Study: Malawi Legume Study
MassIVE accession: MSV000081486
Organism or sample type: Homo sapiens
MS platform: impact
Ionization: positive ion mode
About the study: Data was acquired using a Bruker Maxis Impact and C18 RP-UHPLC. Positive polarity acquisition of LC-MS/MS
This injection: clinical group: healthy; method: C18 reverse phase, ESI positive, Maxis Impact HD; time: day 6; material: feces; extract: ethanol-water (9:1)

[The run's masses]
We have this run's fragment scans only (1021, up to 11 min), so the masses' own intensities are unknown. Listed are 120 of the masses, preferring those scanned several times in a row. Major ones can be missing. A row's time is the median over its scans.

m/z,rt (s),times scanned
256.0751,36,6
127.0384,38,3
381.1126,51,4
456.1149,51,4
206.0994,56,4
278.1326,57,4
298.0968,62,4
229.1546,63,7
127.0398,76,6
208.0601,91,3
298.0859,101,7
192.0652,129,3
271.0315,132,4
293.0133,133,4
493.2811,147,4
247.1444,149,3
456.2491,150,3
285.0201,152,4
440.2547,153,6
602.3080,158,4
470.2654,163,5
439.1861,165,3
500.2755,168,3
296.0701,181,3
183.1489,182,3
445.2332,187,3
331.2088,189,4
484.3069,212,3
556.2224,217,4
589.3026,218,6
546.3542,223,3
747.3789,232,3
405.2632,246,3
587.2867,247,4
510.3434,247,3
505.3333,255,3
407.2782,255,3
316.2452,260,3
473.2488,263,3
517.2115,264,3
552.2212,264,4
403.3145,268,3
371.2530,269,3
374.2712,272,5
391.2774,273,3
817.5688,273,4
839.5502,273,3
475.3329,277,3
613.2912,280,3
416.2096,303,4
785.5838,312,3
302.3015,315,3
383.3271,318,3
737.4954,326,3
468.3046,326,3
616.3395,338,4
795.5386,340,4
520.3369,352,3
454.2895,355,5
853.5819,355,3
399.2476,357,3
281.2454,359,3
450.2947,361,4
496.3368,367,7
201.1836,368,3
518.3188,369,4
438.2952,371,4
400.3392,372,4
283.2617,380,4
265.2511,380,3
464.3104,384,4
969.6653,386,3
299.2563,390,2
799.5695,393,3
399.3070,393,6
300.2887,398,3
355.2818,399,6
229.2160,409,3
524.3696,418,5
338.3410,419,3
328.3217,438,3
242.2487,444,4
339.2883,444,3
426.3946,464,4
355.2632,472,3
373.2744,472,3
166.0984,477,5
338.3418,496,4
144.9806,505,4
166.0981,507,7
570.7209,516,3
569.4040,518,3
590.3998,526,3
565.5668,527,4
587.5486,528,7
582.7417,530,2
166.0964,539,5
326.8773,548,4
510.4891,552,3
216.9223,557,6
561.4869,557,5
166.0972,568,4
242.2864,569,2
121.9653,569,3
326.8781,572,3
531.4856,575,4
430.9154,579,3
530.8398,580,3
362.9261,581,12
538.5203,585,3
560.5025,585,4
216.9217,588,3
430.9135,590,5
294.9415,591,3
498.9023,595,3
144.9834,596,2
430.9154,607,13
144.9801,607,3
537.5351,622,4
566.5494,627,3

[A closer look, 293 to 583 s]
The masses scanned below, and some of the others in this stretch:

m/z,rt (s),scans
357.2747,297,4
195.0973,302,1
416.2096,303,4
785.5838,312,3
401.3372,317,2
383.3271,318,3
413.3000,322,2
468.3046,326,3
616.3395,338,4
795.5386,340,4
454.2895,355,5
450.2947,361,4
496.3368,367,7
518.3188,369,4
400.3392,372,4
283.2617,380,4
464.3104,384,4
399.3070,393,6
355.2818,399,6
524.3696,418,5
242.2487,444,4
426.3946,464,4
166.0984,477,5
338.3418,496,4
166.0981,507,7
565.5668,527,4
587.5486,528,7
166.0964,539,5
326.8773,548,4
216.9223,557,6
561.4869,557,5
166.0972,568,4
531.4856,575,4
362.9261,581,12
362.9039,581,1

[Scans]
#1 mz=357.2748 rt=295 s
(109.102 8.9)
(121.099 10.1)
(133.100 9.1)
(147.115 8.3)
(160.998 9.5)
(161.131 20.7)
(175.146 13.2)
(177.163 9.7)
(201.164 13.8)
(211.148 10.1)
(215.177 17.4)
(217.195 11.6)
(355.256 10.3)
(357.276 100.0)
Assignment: Small ions: 109.102 C8H13+. No confident formula. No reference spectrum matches.

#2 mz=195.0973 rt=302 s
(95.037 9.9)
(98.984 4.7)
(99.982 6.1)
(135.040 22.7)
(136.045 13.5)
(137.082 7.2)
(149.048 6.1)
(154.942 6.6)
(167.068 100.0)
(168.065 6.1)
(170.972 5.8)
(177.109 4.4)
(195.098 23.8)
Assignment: Formula candidates: C6H15N2O5+, score 0.24. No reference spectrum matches.

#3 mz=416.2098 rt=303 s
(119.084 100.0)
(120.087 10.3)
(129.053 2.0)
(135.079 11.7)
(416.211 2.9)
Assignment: Best ion formula, uncertain: C23H30NO6+. This scan alone may not settle the call. Some main peaks are unassigned, so the spectrum may be mixed.

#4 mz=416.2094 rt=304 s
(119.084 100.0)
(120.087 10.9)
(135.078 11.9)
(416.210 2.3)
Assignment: Best ion formula, uncertain: C23H30NO6+. This scan alone may not settle the call. Some main peaks are unassigned, so the spectrum may be mixed.

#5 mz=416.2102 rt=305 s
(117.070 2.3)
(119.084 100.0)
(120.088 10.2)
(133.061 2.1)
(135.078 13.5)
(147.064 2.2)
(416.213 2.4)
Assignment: Best ion formula, uncertain: C23H30NO6+. This scan alone may not settle the call. Some main peaks are unassigned, so the spectrum may be mixed.

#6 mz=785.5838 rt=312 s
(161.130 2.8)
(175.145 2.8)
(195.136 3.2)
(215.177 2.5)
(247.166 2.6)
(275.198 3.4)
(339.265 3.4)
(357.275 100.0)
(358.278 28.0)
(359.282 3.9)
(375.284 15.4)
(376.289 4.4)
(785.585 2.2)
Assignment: Best ion formula, uncertain: C48H79O8+. What was isolated is the M+2 isotope of that ion.

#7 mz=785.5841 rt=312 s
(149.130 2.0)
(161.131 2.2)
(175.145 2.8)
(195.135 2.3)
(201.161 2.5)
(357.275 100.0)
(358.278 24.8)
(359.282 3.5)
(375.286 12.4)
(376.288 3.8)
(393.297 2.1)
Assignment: Best ion formula, uncertain: C48H79O8+. What was isolated is the M+2 isotope of that ion.

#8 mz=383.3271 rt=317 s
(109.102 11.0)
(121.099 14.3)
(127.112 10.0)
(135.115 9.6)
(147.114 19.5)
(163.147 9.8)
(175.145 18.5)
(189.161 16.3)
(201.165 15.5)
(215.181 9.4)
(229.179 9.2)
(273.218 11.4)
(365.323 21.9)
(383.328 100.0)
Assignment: Small ions: 109.102 C8H13+. No confident formula. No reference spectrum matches.

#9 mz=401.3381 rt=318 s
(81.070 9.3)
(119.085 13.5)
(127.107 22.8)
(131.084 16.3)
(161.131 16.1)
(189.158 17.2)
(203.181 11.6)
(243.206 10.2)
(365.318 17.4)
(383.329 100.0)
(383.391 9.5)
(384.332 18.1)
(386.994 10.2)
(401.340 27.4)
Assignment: The ion is C27H45O2+. This scan alone may not settle the call.
Structure candidates, most likely first:
  alfacalcidol, C=C1C(=CC=C2CCCC3(C)C2CCC3C(C)CCCC(C)C)CC(O)CC1O as [M+H]+: 0.09
  7alpha,25-dihydroxycholesterol, CC(CCCC(C)(C)O)C1CCC2C3C(O)C=C4CC(O)CCC4(C)C3CCC12C as [M+H-H2O]+: 0.06
  25-epoxycholesterol, CC(CCC1OC1(C)C)C1CCC2C3CC=C4CC(O)CCC4(C)C3CCC12C as [M+H]+: 0.05
  24S,25-dihydroxycholesterol, CC(CCC(O)C(C)(C)O)C1CCC2C3CC=C4CC(O)CCC4(C)C3CCC12C as [M+H-H2O]+: 0.03
  24-oxocholesterol (LMST01010133), CC(C)C(=O)CCC(C)C1CCC2C3CC=C4CC(O)CCC4(C)C3CCC12C as [M+H]+: 0.03
  none of these: 0.74
Peak formulas, by exact mass:
  81.070 C6H9+
  119.085 C9H11+
  203.181 C15H23+ loss of C12H22O2
  365.318 C27H41+ loss of 2 H2O
  383.329 C27H43O+ loss of H2O
  401.340 C27H45O2+ (precursor)

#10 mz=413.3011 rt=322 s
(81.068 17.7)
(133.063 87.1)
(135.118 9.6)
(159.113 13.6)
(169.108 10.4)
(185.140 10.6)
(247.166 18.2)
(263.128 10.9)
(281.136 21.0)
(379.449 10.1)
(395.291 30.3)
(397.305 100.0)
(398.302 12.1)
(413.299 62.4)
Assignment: Neutral losses: H2O to 395.291. Small ions: 135.118 C10H15+. Formula candidates: C25H42NaO3+, score 0.33. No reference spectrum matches.

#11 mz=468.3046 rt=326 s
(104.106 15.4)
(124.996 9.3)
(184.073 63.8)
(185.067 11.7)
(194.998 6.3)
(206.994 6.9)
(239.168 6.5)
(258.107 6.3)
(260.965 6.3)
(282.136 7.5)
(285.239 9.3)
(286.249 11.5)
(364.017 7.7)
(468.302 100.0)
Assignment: Small ions: 104.106 C5H14NO+. Commonly read as 104.106 (choline), though other structures fit. No confident formula. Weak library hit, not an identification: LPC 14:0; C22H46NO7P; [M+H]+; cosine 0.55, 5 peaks.

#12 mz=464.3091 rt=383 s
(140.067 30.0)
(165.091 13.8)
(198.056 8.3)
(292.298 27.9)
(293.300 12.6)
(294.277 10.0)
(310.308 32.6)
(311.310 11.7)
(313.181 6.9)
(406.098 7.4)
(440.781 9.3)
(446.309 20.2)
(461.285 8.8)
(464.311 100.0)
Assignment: No confident formula. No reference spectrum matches.

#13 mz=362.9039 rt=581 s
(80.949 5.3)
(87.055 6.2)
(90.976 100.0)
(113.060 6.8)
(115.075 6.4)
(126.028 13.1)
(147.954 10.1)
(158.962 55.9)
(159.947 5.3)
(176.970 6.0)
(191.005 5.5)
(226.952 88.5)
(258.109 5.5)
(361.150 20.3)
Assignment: Likely inorganic or metal-containing ion. This scan alone may not settle the call.

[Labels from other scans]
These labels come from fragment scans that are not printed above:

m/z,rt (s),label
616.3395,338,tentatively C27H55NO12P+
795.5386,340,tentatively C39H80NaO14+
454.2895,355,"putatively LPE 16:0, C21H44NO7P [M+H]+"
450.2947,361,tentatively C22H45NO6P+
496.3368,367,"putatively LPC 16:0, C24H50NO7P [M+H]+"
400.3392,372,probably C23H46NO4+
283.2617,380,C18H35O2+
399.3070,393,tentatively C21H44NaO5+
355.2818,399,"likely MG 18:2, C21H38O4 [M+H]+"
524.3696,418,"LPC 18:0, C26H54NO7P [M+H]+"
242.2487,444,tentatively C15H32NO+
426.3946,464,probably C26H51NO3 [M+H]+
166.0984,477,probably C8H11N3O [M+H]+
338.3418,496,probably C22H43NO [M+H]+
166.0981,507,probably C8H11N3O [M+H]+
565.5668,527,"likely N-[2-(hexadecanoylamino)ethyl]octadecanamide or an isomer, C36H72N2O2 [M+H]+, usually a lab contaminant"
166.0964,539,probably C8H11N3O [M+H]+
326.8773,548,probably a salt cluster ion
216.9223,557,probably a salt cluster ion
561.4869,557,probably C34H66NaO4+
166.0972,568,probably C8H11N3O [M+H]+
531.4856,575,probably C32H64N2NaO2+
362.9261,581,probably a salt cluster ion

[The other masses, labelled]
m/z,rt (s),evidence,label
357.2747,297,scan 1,unlabelled
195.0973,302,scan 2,unlabelled
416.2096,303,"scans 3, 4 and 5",tentatively C23H30NO6+ (the spectrum may be mixed)
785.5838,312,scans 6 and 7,perhaps an isotope peak of C48H79O8+
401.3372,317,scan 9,probably C27H45O2+
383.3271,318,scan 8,unlabelled
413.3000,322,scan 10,unlabelled
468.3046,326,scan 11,unlabelled
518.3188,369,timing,probably [M+Na]+ of the molecule that gives 496.3368 (putatively LPC 16:0)
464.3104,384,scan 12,unlabelled
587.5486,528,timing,"probably [M+Na]+ of the molecule that gives 565.5668 (likely N-[2-(hexadecanoylamino)ethyl]octadecanamide or an isomer), usually a lab contaminant"
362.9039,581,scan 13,probably an inorganic or metal-containing ion

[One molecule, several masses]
- At 367 s, 2 masses probably come from one molecule, putatively LPC 16:0 (C24H50NO7P): 496.3368 [M+H]+ and 518.3188 [M+Na]+.
- At 527 s, 2 masses probably come from one molecule, likely N-[2-(hexadecanoylamino)ethyl]octadecanamide or an isomer (C36H72N2O2), usually a lab contaminant: 565.5668 [M+H]+ and 587.5486 [M+Na]+.